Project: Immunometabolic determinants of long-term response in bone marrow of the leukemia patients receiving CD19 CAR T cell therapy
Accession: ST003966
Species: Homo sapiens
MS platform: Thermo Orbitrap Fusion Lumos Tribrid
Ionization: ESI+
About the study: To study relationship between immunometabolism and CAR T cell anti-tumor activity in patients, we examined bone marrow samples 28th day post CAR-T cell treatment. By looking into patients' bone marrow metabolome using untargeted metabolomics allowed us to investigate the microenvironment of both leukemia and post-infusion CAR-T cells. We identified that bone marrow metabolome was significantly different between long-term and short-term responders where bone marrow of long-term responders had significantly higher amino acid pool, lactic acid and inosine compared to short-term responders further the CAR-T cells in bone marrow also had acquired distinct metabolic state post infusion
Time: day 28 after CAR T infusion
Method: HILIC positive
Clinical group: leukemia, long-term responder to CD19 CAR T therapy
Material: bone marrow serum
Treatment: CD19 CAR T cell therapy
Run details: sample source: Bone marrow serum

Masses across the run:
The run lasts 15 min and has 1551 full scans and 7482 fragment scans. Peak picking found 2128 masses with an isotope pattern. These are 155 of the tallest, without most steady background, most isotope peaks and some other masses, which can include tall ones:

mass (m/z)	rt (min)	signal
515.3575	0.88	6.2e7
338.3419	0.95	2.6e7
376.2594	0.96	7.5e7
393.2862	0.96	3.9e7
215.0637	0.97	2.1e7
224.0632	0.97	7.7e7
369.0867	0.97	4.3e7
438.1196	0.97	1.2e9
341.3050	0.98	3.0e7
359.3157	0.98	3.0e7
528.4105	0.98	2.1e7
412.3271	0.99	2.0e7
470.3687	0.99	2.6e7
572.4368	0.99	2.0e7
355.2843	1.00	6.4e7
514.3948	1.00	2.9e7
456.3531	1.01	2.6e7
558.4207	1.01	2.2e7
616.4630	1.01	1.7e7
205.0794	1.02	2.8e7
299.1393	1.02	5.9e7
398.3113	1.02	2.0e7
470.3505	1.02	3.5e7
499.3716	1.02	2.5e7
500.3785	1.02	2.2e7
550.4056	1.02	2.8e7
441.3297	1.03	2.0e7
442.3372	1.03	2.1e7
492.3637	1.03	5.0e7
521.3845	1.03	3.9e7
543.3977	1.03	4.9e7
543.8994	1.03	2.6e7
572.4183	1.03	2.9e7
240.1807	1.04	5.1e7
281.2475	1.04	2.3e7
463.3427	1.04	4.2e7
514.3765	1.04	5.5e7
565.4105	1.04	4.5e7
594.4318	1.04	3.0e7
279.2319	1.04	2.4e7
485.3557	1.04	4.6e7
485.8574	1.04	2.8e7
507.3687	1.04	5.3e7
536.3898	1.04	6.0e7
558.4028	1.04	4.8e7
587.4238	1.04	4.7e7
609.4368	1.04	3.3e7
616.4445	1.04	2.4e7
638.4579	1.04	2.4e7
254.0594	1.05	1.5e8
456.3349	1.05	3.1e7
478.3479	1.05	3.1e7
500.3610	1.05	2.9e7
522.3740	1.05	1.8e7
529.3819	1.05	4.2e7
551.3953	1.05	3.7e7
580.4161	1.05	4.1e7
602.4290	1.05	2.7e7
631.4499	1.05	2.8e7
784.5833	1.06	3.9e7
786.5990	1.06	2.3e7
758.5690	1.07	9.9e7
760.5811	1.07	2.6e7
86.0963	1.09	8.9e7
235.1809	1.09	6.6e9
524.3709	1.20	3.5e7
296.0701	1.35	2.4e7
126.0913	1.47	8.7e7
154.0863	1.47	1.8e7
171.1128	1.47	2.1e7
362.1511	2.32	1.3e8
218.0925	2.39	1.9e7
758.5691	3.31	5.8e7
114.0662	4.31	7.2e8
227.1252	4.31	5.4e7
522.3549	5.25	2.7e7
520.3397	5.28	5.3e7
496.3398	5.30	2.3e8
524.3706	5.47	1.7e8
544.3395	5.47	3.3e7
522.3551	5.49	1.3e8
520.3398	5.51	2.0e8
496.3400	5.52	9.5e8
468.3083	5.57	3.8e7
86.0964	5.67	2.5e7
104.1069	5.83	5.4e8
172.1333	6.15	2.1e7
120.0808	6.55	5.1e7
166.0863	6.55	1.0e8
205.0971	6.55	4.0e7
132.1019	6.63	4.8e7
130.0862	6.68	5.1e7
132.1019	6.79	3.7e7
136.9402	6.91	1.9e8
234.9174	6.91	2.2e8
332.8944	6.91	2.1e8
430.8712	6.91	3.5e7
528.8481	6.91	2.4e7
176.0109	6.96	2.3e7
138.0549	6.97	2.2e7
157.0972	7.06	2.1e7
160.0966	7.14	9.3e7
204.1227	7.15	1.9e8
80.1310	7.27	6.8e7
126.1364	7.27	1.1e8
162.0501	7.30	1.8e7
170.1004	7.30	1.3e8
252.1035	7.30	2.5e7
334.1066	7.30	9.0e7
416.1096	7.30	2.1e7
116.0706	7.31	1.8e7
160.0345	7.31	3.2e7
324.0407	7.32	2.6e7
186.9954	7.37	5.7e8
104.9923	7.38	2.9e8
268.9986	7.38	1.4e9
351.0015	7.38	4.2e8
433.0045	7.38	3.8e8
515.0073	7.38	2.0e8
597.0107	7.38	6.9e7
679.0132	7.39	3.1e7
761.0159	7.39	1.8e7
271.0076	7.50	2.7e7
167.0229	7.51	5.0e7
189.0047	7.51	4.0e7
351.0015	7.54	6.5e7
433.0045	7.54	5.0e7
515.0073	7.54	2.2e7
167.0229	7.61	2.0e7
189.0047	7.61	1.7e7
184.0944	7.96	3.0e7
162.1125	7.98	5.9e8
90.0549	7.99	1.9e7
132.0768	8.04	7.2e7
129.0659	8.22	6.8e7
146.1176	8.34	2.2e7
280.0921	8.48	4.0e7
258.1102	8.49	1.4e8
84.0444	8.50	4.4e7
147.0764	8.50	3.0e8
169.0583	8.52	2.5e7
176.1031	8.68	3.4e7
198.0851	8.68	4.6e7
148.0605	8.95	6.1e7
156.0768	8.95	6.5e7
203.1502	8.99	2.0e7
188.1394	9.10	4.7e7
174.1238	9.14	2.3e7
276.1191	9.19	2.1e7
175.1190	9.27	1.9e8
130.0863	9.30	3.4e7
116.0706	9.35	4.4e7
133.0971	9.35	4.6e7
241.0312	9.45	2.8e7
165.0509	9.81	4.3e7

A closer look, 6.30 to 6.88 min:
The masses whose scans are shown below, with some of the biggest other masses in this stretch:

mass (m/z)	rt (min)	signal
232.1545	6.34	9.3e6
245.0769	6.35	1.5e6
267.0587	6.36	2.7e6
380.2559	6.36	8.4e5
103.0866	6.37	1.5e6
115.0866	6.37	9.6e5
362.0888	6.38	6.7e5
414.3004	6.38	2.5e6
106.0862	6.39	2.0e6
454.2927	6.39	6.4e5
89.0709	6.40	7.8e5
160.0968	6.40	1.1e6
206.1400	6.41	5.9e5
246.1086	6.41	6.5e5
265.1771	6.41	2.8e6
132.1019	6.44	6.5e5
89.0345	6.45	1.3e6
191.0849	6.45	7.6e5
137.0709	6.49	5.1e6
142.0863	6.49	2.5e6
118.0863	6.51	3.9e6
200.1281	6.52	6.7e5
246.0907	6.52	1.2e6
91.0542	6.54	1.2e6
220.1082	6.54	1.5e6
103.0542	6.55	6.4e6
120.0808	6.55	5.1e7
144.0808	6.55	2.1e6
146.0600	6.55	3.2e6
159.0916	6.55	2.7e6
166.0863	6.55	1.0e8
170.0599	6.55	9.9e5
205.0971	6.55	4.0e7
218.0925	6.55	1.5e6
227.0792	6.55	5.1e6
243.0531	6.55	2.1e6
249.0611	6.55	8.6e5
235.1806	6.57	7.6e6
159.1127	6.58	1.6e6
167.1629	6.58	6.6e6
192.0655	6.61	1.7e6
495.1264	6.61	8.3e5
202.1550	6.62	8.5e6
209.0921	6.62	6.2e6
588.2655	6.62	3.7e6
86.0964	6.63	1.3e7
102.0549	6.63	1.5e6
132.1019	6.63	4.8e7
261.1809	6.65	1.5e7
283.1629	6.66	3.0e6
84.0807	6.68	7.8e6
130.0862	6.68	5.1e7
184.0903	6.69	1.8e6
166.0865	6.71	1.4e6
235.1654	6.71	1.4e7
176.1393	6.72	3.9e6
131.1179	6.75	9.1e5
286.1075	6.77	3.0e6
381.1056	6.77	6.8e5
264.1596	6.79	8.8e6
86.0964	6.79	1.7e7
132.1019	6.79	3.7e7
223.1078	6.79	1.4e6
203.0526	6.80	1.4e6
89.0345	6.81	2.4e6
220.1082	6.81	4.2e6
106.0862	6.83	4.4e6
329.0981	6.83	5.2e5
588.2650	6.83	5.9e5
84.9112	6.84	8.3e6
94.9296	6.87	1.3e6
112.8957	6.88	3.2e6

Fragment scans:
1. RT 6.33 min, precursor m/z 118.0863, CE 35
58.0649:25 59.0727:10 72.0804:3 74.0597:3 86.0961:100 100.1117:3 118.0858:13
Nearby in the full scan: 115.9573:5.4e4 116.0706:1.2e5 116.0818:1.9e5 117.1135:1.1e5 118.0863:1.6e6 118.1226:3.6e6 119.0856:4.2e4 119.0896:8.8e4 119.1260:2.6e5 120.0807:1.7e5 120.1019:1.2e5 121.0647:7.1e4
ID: Composition C5H12NO2+; not identified further. The spectrum may be mixed.

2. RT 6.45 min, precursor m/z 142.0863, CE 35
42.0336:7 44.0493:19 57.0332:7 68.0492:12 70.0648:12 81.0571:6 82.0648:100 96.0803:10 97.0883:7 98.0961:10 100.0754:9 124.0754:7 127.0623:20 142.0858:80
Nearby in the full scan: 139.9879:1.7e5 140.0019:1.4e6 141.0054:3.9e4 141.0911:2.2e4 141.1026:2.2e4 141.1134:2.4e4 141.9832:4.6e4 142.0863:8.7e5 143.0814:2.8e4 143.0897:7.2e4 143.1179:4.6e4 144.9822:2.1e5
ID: Composition C7H12NO2+; not identified further. Confidence 0.99.
Annotated peaks: 42.0336 C2H4N+; 44.0493 C2H6N+ (C5H6O2 lost); 57.0332 C3H5O+ (C4H7NO lost); 68.0492 C4H6N+ (C3H6O2 lost); 70.0648 C4H8N+ (C3H4O2 lost); 82.0648 C5H8N+ (C2H4O2 lost); 96.0803 C6H10N+ (CH2O2 lost); 98.0961 C6H12N+ (CO2 lost); 100.0754 C5H10NO+ (C2H2O lost); 124.0754 C7H10NO+ (H2O lost); 142.0858 precursor

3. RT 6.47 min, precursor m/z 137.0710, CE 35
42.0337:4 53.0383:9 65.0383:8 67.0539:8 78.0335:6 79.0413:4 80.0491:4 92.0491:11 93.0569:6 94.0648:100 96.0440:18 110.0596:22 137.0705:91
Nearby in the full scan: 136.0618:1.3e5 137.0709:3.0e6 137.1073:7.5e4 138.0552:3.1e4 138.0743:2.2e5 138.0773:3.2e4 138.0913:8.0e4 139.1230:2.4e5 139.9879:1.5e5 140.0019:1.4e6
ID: [M]+, C7H9N2O, C[n+]1cccc(C(N)=O)c1, 1-Methylnicotinamide [level 2]. Compound class: Organoheterocyclic compounds / Pyridines and derivatives.
Annotated peaks: 53.0383 C4H5+ (C3H4N2O lost); 65.0383 C5H5+ (C2H4N2O lost); 67.0539 C5H7+ (C2H2N2O lost); 78.0335 C5H4N+ (C2H5NO lost); 80.0491 C5H6N+ (C2H3NO lost); 92.0491 C6H6N+ (CH3NO lost); 94.0648 C6H8N+ (HNCO lost); 96.0440 C5H6NO+ (C2H3N lost); 110.0596 C6H8NO+ (HCN lost); 137.0705 precursor

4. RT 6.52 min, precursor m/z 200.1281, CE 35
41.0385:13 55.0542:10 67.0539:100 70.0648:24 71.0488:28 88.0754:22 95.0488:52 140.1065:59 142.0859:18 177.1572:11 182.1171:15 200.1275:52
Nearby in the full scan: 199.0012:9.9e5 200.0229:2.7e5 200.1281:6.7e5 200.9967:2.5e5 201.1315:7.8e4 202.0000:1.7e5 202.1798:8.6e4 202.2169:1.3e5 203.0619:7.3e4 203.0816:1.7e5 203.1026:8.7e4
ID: Composition C10H18NO3+; not identified further. Confidence 1.00.
Annotated peaks: 41.0385 C3H5+; 55.0542 C4H7+; 67.0539 C5H7+; 70.0648 C4H8N+; 71.0488 C4H7O+; 88.0754 C4H10NO+; 95.0488 C6H7O+; 140.1065 C8H14NO+ (C2H4O2 lost); 142.0859 C7H12NO2+ (C3H6O lost); 182.1171 C10H16NO2+ (H2O lost); 200.1275 precursor

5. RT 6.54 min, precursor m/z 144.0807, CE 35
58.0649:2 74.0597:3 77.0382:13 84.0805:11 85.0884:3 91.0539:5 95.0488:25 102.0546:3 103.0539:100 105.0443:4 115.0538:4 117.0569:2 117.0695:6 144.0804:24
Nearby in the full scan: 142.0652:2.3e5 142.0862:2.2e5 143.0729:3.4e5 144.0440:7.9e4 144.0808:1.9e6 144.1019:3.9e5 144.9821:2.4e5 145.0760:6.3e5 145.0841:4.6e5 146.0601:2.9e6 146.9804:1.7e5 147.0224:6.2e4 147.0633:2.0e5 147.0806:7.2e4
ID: Composition C10H10N+; not identified further. Possibly formed in the source. Confidence 1.00.
Annotated peaks: 77.0382 C6H5+ (C4H5N lost); 91.0539 C7H7+ (C3H3N lost); 103.0539 C8H7+ (C2H3N lost); 117.0695 C9H9+ (HCN lost); 144.0804 precursor

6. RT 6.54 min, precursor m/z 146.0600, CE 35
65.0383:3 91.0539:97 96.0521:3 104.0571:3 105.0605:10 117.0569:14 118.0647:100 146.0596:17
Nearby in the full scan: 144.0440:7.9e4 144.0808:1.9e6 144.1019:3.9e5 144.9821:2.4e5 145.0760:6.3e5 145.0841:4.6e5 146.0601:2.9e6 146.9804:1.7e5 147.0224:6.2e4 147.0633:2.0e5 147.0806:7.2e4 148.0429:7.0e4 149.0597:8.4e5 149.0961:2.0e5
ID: Composition C9H8NO+; not identified further. Possibly formed in the source. Confidence 1.00.
Annotated peaks: 91.0539 C7H7+ (C2HNO lost); 117.0569 C8H7N+•; 118.0647 C8H8N+ (CO lost); 146.0596 precursor

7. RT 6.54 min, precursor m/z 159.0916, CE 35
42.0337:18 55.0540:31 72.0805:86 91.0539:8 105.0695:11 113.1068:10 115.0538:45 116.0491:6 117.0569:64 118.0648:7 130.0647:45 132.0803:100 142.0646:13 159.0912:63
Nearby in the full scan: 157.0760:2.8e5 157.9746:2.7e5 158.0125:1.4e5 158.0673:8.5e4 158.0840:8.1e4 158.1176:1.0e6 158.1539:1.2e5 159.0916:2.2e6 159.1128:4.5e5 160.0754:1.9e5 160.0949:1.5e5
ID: Ion C10H11N2+, likely [M+H]+ of C10H10N2; structure open. Confidence 0.99.
Annotated peaks: 42.0337 C2H4N+; 55.0540 C4H7+; 91.0539 C7H7+ (C3H4N2 lost); 105.0695 C8H9+ (C2H2N2 lost); 115.0538 C9H7+ (CH4N2 lost); 116.0491 C8H6N+ (C2H5N lost); 117.0569 C8H7N+•; 118.0648 C8H8N+ (C2H3N lost); 130.0647 C9H8N+ (CH3N lost); 132.0803 C9H10N+ (HCN lost); 142.0646 C10H8N+ (NH3 lost); 159.0912 precursor
Possible structures for C10H10N2 [M+H]+ (probability): 4-phenyl-1H-pyrrol-3-amine, Nc1c[nH]cc1-c1ccccc1, p=0.21; 3-(aziridin-2-yl)-1H-indole, c1ccc2c(C3CN3)c[nH]c2c1, p=0.05; other, p=0.74

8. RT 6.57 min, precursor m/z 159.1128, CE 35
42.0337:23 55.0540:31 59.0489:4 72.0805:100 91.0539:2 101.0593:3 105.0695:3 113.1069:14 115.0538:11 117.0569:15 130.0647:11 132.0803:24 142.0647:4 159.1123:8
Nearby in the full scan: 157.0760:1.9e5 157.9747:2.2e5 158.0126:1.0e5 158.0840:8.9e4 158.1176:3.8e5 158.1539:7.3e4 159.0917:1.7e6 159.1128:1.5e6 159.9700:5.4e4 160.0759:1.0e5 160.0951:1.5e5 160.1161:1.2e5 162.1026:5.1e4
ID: Ion C7H15N2O2+, likely [M+H]+ of C7H14N2O2; structure open. Confidence 1.00. Likely class: Carboxylic acids and derivatives.
Annotated peaks: 42.0337 C2H4N+; 55.0540 C4H7+; 59.0489 C3H7O+; 72.0805 C4H10N+ (C3H5NO2 lost); 113.1069 C6H13N2+ (CH2O2 lost); 159.1123 precursor
Possible structures for C7H14N2O2 [M+H]+ (probability): CC(N)=NC(C(=O)O)C(C)C (in silico), p=0.20; other, p=0.80

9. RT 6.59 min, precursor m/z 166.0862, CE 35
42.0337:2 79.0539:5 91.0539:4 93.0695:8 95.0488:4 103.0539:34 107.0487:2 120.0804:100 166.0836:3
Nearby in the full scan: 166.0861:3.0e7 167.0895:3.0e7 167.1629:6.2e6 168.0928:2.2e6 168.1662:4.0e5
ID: C9H11NO2, seen as [M+H]+. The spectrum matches Phenylalanine, NC(Cc1ccccc1)C(=O)O (MSI level 2). Regioisomers cannot be ruled out by MS2. (Organic acids and derivatives > Carboxylic acids and derivatives).
Annotated peaks: 79.0539 C6H7+ (C3H5NO2 lost); 91.0539 C7H7+ benzyl/tropylium; 93.0695 C7H9+ (C2H3NO2 lost); 95.0488 C6H7O+ (C3H5NO lost); 103.0539 C8H7+ (CH5NO2 lost); 107.0487 C7H7O+ (C2H5NO lost); 120.0804 C8H10N+ phenylalanine immonium

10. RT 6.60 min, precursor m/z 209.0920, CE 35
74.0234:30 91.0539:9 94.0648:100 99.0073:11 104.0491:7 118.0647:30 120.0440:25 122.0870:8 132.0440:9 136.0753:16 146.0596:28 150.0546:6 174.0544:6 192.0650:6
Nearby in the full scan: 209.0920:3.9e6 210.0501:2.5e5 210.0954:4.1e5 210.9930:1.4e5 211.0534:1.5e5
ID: C10H12N2O3, seen as [M+H]+. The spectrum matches Kynurenine, Nc1ccccc1C(=O)CC(N)C(=O)O (MSI level 2). Stereochemistry is not determined.
Annotated peaks: 74.0234 C2H4NO2+; 91.0539 C7H7+; 94.0648 C6H8N+; 99.0073 C4H3O3+; 104.0491 C7H6N+; 118.0647 C8H8N+ (C2H5NO3 lost); 120.0440 C7H6NO+ (C3H7NO2 lost); 132.0440 C8H6NO+ (C2H7NO2 lost); 136.0753 C8H10NO+ (C2H3NO2 lost); 146.0596 C9H8NO+ (CH5NO2 lost); 150.0546 C8H8NO2+ (C2H5NO lost); 174.0544 C10H8NO2+ (H2O + NH3 lost); 192.0650 C10H10NO3+ (NH3 lost)

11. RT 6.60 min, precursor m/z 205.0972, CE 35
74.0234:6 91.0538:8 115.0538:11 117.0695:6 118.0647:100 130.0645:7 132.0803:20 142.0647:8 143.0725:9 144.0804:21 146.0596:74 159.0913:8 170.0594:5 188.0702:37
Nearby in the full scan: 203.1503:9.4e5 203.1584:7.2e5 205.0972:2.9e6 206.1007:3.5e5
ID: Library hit: Tryptophan; C11H12N2O2; [M+H]+; NC(Cc1c[nH]c2ccccc12)C(=O)O.
Annotated peaks: 91.0538 C7H7+; 115.0538 C9H7+ (C2H6N2O2 lost); 117.0695 C9H9+ (C2H4N2O2 lost); 118.0647 C8H8N+ (C3H5NO2 lost); 130.0645 C9H8N+ indolylmethyl (quinolinium); 132.0803 C9H10N+ (C2H3NO2 lost); 142.0647 C10H8N+ (CH5NO2 lost); 144.0804 C10H10N+ (CH3NO2 lost); 146.0596 C9H8NO+ (C2H5NO lost); 159.0913 C10H11N2+ tryptophan immonium; 170.0594 C11H8NO+ (H2O + NH3 lost); 188.0702 C11H10NO2+ (NH3 lost)

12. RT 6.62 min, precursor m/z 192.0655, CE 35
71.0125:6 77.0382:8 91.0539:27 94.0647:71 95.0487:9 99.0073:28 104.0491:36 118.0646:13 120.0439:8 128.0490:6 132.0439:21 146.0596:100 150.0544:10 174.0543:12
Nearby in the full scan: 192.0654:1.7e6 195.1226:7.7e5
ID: Comes out with scan 10, and the two masses fit one molecule, C10H12N2O3, as [M+H]+ there and [M+H-NH3]+ here. The ion is then C10H10NO3+.
Annotated peaks: 71.0125 C3H3O2+; 77.0382 C6H5+; 91.0539 C7H7+; 94.0647 C6H8N+ (C4H2O3 lost); 95.0487 C6H7O+ (C4H3NO2 lost); 99.0073 C4H3O3+ (C6H7N lost); 104.0491 C7H6N+ (C3H4O3 lost); 118.0646 C8H8N+ (C2H2O3 lost); 120.0439 C7H6NO+ (C3H4O2 lost); 128.0490 C9H6N+ (CH2O2 + H2O lost); 132.0439 C8H6NO+ (C2H4O2 lost); 146.0596 C9H8NO+ (CH2O2 lost); 150.0544 C8H8NO2+ (C2H2O lost); 174.0543 C10H8NO2+ (H2O lost)

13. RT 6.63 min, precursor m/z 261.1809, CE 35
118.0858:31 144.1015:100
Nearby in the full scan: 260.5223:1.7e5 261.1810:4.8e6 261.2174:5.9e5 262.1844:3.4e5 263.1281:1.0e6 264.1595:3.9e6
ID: Tentative composition C12H25N2O4+. Confidence 0.52.
Annotated peaks: 118.0858 C5H12NO2+; 144.1015 C7H14NO2+

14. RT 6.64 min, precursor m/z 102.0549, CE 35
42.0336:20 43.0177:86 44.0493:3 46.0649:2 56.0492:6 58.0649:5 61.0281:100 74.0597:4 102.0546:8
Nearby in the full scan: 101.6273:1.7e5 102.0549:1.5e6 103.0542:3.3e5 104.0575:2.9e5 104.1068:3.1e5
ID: Composition C4H8NO2+; not identified further. Confidence 1.00.
Annotated peaks: 42.0336 C2H4N+ (C2H4O2 lost); 43.0177 C2H3O+ (C2H5NO lost); 56.0492 C3H6N+ (CH2O2 lost); 58.0649 C3H8N+ (CO2 lost); 61.0281 C2H5O2+ (C2H3N lost); 102.0546 precursor

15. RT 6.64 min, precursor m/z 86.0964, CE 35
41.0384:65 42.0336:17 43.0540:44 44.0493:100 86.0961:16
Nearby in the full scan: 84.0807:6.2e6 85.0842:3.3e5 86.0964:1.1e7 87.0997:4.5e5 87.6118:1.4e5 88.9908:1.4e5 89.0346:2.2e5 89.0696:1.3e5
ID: Composition C5H12N+; not identified further. Possibly formed in the source. Confidence 1.00.
Annotated peaks: 41.0384 C3H5+ (C2H7N lost); 42.0336 C2H4N+ (C3H8 lost); 43.0540 C3H7+ (C2H5N lost); 44.0493 C2H6N+ (C3H6 lost); 86.0961 precursor

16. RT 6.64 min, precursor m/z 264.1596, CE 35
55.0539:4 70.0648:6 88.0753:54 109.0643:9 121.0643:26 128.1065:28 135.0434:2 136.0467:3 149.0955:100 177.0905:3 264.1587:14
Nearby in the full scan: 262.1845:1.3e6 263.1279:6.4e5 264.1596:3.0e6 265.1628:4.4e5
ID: Composition C15H22NO3+; not identified further. Confidence 1.00.
Annotated peaks: 55.0539 C4H7+; 70.0648 C4H8N+; 88.0753 C4H10NO+; 109.0643 C7H9O+; 121.0643 C8H9O+; 128.1065 C7H14NO+; 149.0955 C10H13O+; 264.1587 precursor

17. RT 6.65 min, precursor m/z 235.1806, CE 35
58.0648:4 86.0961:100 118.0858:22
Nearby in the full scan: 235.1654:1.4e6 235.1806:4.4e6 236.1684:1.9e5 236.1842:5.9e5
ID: Ion C14H23N2O+, likely [M+H]+ of C14H22N2O; structure open. Confidence 0.99.
Annotated peaks: 58.0648 C3H8N+; 86.0961 C5H12N+

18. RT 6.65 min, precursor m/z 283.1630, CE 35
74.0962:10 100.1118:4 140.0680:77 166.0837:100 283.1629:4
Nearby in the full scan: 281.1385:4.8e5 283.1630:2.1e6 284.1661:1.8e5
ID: Composition C12H24N2NaO4+; not identified further. Another ion of the same compound would help confirm this. Confidence 0.94.
Annotated peaks: 74.0962 C4H12N+; 140.0680 C5H11NNaO2+; 166.0837 C7H13NNaO2+; 283.1629 precursor

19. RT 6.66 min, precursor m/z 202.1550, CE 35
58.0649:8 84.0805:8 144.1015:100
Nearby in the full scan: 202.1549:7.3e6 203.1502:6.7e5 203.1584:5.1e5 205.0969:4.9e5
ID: Composition C9H20N3O2+; not identified further. Confidence 0.97.
Annotated peaks: 58.0649 C3H8N+; 84.0805 C5H10N+; 144.1015 C7H14NO2+ (C2H6N2 lost)

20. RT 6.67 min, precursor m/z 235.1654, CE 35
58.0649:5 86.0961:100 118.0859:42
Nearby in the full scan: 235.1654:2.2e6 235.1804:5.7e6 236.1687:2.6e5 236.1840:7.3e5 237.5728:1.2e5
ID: Composition C10H23N2O4+; not identified further. Confidence 0.99. Likely class: Carboxylic acids and derivatives.
Annotated peaks: 58.0649 C3H8N+; 86.0961 C5H12N+; 118.0859 C5H12NO2+
Possible structures for C5H11NO2 [2M+H]+ (probability): VALINE, CC(C)C(N)C(=O)O, p=0.07; Norvaline, CCCC(N)C(=O)O, p=0.04; other, p=0.89

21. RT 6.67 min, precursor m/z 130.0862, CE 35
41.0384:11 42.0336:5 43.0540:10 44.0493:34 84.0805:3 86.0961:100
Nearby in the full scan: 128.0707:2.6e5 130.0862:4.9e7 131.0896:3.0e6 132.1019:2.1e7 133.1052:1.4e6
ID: Composition C6H12NO2+; not identified further. Confidence 0.97.
Annotated peaks: 41.0384 C3H5+ (C3H7NO2 lost); 42.0336 C2H4N+ (C4H8O2 lost); 43.0540 C3H7+ (C3H5NO2 lost); 44.0493 C2H6N+ (C4H6O2 lost); 86.0961 C5H12N+ (CO2 lost)

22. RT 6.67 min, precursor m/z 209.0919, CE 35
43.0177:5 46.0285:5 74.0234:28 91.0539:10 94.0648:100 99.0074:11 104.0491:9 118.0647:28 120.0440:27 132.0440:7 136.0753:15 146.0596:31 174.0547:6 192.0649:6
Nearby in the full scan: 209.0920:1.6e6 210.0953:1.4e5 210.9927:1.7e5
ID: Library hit: Kynurenine; C10H12N2O3; [M+H]+; Nc1ccccc1C(=O)CC(N)C(=O)O.
Annotated peaks: 43.0177 C2H3O+; 46.0285 CH4NO+; 74.0234 C2H4NO2+; 91.0539 C7H7+; 94.0648 C6H8N+; 99.0074 C4H3O3+; 104.0491 C7H6N+; 118.0647 C8H8N+ (C2H5NO3 lost); 120.0440 C7H6NO+ (C3H7NO2 lost); 132.0440 C8H6NO+ (C2H7NO2 lost); 136.0753 C8H10NO+ (C2H3NO2 lost); 146.0596 C9H8NO+ (CH5NO2 lost); 174.0547 C10H8NO2+ (H2O + NH3 lost); 192.0649 C10H10NO3+ (NH3 lost)

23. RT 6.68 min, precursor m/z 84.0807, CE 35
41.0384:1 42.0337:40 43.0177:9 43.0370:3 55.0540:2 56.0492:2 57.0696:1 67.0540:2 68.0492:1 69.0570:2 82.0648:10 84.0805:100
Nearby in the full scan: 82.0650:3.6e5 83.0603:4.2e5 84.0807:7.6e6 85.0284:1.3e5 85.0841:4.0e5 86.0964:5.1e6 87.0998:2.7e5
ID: Tentative composition C5H10N+. Confidence 0.86.
Annotated peaks: 42.0337 C2H4N+ (C3H6 lost); 55.0540 C4H7+ (CH3N lost); 56.0492 C3H6N+ (C2H4 lost); 67.0540 C5H7+ (NH3 lost); 84.0805 precursor

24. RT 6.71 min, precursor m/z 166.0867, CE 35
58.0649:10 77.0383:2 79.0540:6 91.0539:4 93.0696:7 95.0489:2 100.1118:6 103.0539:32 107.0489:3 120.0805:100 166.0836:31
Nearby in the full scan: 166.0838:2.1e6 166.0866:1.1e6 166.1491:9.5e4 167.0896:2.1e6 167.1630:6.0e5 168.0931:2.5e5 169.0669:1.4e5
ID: [M+H]+, C9H11NO2, NC(Cc1ccccc1)C(=O)O, Phenylalanine [level 2] Stereochemistry is not determined.
Annotated peaks: 79.0540 C6H7+ (C3H5NO2 lost); 91.0539 C7H7+ benzyl/tropylium; 93.0696 C7H9+ (C2H3NO2 lost); 95.0489 C6H7O+ (C3H5NO lost); 103.0539 C8H7+ (CH5NO2 lost); 107.0489 C7H7O+ (C2H5NO lost); 120.0805 C8H10N+ phenylalanine immonium

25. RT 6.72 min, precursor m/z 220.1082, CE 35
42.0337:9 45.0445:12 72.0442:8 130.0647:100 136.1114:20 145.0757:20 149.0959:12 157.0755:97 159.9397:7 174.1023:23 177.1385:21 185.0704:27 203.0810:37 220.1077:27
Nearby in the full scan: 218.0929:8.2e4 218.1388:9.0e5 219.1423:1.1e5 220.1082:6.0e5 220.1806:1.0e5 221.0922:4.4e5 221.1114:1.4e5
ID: Ion C11H14N3O2+, likely [M+H]+ of C11H13N3O2; structure open. Confidence 0.97.
Annotated peaks: 42.0337 C2H4N+; 72.0442 C3H6NO+; 130.0647 C9H8N+ (C2H6N2O2 lost); 136.1114 C9H14N+ (C2N2O2 lost); 145.0757 C9H9N2+ (C2H5NO2 lost); 149.0959 C10H13O+ (CHN3O lost); 157.0755 C10H9N2+ (CH5NO2 lost); 174.1023 C10H12N3+ (CH2O2 lost); 185.0704 C11H9N2O+ (H2O + NH3 lost); 203.0810 C11H11N2O2+ (NH3 lost); 220.1077 precursor

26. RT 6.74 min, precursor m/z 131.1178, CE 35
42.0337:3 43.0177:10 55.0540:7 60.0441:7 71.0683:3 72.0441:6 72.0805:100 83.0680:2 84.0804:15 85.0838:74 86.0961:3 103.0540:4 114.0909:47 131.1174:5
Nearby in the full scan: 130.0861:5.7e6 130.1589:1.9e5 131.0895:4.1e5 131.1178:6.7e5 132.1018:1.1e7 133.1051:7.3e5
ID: [M+H]+ of C6H14N2O: N-acetylputrescine, CC(=O)NCCCCN. Confidence 0.93.
Annotated peaks: 43.0177 C2H3O+ (C4H12N2 lost); 55.0540 C4H7+ (C2H8N2O lost); 60.0441 C2H6NO+ (C4H9N lost); 72.0441 C3H6NO+ (C3H9N lost); 72.0805 C4H10N+ (C2H5NO lost); 84.0804 C5H10N+ (CH5NO lost); 114.0909 C6H12NO+ (NH3 lost); 131.1174 precursor
Possible structures for C6H14N2O [M+H]+ (probability): N-acetylputrescine, CC(=O)NCCCCN, p=0.93; other, p=0.07

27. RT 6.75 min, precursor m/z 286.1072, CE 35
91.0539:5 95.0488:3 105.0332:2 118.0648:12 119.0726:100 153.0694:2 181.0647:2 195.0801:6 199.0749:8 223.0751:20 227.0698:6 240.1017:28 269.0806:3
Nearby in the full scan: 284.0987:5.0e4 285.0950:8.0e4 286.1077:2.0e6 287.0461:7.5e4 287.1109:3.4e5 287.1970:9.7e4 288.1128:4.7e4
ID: Ion C16H16NO4+, likely [M+H]+ of C16H15NO4; structure open. Confidence 0.82.
Annotated peaks: 91.0539 C7H7+; 118.0648 C8H8N+; 119.0726 C8H9N+•; 195.0801 C14H11O+ (C2H5NO3 lost); 199.0749 C13H11O2+ (C3H5NO2 lost); 223.0751 C15H11O2+ (CH5NO2 lost); 227.0698 C14H11O3+ (C2H5NO lost); 240.1017 C15H14NO2+ (CH2O2 lost)
Possible structures for C16H15NO4 [M+H]+ (probability): NC(Cc1ccc(Oc2ccc(C=O)cc2)cc1)C(=O)O (in silico), p=0.18; other, p=0.82

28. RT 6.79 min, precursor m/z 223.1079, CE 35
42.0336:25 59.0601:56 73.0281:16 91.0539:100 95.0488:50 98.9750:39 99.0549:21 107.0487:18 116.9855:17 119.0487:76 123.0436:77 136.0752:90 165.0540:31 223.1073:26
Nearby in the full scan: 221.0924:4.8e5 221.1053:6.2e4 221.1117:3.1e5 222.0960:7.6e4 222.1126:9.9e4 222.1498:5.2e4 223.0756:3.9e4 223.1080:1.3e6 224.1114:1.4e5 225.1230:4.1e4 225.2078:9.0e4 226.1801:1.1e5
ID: Ion C11H15N2O3+, likely [M+H]+ of C11H14N2O3; structure open. Confidence 1.00. Likely class: Carboxylic acids and derivatives.
Annotated peaks: 42.0336 C2H4N+; 59.0601 C2H7N2+; 73.0281 C3H5O2+; 91.0539 C7H7+; 95.0488 C6H7O+; 99.0549 C4H7N2O+; 107.0487 C7H7O+; 119.0487 C8H7O+; 123.0436 C7H7O2+; 136.0752 C8H10NO+ (C3H5NO2 lost); 165.0540 C9H9O3+ (C2H6N2 lost); 223.1073 precursor
Possible structures for C11H14N2O3 [M+H]+ (probability): CC(N)=NC(Cc1ccc(O)cc1)C(=O)O (in silico), p=0.18; other, p=0.82

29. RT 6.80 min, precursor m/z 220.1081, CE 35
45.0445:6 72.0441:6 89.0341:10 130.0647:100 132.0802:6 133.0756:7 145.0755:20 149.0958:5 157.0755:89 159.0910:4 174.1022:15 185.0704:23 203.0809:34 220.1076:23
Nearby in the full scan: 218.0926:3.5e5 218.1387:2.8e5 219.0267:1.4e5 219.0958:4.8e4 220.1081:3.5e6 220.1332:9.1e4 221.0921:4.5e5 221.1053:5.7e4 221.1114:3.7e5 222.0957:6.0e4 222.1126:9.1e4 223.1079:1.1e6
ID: Ion C11H14N3O2+, likely [M+H]+ of C11H13N3O2; structure open. Confidence 0.95.
Annotated peaks: 72.0441 C3H6NO+; 89.0341 C2H5N2O2+; 130.0647 C9H8N+ (C2H6N2O2 lost); 132.0802 C9H10N+ (C2H4N2O2 lost); 133.0756 C8H9N2+ (C3H5NO2 lost); 145.0755 C9H9N2+ (C2H5NO2 lost); 149.0958 C10H13O+ (CHN3O lost); 157.0755 C10H9N2+ (CH5NO2 lost); 159.0910 C10H11N2+ (CH3NO2 lost); 174.1022 C10H12N3+ (CH2O2 lost); 185.0704 C11H9N2O+ (H2O + NH3 lost); 203.0809 C11H11N2O2+ (NH3 lost); 220.1076 precursor

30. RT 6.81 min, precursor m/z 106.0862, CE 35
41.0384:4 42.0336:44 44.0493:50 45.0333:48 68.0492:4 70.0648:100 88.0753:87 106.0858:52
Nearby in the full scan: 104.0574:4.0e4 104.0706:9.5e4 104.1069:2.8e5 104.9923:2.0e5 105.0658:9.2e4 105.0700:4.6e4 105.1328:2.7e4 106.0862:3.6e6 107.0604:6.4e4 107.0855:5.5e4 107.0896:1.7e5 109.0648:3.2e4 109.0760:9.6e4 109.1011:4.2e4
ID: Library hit: Diethanolamine; C4H11NO2; [M+H]+; N(CCO)CCO.
Annotated peaks: 41.0384 C3H5+; 42.0336 C2H4N+; 44.0493 C2H6N+ (C2H6O2 lost); 45.0333 C2H5O+ (C2H7NO lost); 70.0648 C4H8N+ (2 H2O lost); 88.0753 C4H10NO+ (H2O lost); 106.0858 precursor

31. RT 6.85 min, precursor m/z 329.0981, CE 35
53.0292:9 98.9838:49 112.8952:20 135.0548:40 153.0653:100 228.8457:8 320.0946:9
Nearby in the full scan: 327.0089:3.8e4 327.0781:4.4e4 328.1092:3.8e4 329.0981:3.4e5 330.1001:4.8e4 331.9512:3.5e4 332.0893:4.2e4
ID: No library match. No confident formula. Precursor loses C6H8O6 to 153.0653. Low-mass fragments fit 153.0653 C7H9N2O2+.

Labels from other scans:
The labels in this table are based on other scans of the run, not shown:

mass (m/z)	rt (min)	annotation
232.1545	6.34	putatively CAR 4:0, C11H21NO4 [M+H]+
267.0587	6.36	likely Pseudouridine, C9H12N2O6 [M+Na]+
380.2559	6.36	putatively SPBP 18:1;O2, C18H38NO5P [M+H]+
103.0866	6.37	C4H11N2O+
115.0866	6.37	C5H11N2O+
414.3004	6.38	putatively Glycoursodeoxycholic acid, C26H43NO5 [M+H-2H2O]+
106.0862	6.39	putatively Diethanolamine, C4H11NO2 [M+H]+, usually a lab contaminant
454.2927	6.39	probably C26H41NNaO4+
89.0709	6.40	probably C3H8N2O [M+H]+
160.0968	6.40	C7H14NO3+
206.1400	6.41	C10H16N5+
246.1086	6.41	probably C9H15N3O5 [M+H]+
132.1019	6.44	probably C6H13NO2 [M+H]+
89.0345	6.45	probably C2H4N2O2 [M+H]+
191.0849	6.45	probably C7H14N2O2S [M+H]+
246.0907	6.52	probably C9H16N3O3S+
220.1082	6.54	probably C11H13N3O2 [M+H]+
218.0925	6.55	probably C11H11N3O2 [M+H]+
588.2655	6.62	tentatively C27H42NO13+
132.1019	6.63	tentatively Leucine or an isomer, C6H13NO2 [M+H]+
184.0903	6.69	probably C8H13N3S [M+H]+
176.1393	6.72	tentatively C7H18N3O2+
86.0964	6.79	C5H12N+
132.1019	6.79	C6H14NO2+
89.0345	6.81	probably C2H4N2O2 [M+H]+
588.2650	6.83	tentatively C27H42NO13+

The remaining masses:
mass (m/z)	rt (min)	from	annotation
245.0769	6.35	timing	probably [M+H]+ of the molecule that gives 267.0587 (likely Pseudouridine)
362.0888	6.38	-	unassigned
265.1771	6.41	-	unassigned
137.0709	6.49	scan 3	putatively 1-Methylnicotinamide, C7H9N2O [M]+
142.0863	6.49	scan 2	C7H12NO2+
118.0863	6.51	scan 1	probably C5H12NO2+ (the spectrum may be mixed)
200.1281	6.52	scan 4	C10H18NO3+
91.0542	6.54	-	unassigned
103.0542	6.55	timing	probably an in-source fragment of the molecule that gives 166.0863 (putatively Phenylalanine)
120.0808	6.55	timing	probably an in-source fragment of the molecule that gives 166.0863 (putatively Phenylalanine)
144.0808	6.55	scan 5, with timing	C10H10N+, probably an in-source fragment of the molecule that gives 205.0971 (putatively Tryptophan)
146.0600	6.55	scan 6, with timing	C9H8NO+, probably an in-source fragment of the molecule that gives 205.0971 (putatively Tryptophan)
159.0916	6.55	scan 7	probably C10H10N2 [M+H]+
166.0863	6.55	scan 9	putatively Phenylalanine, C9H11NO2 [M+H]+
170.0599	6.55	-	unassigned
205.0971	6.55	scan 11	putatively Tryptophan, C11H12N2O2 [M+H]+
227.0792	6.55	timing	probably [M+Na]+ of the molecule that gives 205.0971 (putatively Tryptophan)
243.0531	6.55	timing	probably [M+K]+ of the molecule that gives 205.0971 (putatively Tryptophan)
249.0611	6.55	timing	probably [M+2Na-H]+ of the molecule that gives 205.0971 (putatively Tryptophan)
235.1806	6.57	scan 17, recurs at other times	probably C14H22N2O [M+H]+ (perhaps background, or a peak's tail)
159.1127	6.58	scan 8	probably C7H14N2O2 [M+H]+
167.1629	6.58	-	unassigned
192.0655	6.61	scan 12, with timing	probably [M+H-NH3]+ of the molecule that gives 209.0921 (putatively Kynurenine)
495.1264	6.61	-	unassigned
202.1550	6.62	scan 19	C9H20N3O2+
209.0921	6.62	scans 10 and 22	putatively Kynurenine, C10H12N2O3 [M+H]+
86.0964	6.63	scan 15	C5H12N+
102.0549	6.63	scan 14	C4H8NO2+
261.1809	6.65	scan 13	tentatively C12H25N2O4+
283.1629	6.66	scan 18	probably C12H24N2NaO4+
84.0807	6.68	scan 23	tentatively C5H10N+
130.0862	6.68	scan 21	C6H12NO2+
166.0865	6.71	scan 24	putatively Phenylalanine, C9H11NO2 [M+H]+
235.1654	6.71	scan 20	C10H23N2O4+
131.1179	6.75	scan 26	N-acetylputrescine, C6H14N2O [M+H]+
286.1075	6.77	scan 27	probably C16H15NO4 [M+H]+
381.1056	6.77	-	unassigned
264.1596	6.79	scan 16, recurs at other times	C15H22NO3+ (perhaps background, or a peak's tail)
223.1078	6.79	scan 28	probably C11H14N2O3 [M+H]+
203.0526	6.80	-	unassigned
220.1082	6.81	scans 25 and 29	probably C11H13N3O2 [M+H]+
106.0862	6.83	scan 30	putatively Diethanolamine, C4H11NO2 [M+H]+, usually a lab contaminant
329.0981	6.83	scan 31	unassigned
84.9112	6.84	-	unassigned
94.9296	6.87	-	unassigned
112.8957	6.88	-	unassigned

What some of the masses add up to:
- At 6.36 min, 2 masses probably come from one molecule, likely Pseudouridine (C9H12N2O6): 267.0587 [M+Na]+ and 245.0769 [M+H]+.
- At 6.55 min, 3 masses probably come from one molecule, putatively Phenylalanine (C9H11NO2): 166.0863 [M+H]+, 103.0542 fragment and 120.0808 fragment.
- At 6.55 min, 6 masses probably come from one molecule, putatively Tryptophan (C11H12N2O2): 205.0971 [M+H]+, 227.0792 [M+Na]+, 243.0531 [M+K]+, 249.0611 [M+2Na-H]+, 144.0808 fragment and 146.0600 fragment.
- At 6.62 min, 2 masses probably come from one molecule, putatively Kynurenine (C10H12N2O3): 209.0921 [M+H]+ and 192.0655 [M+H-NH3]+.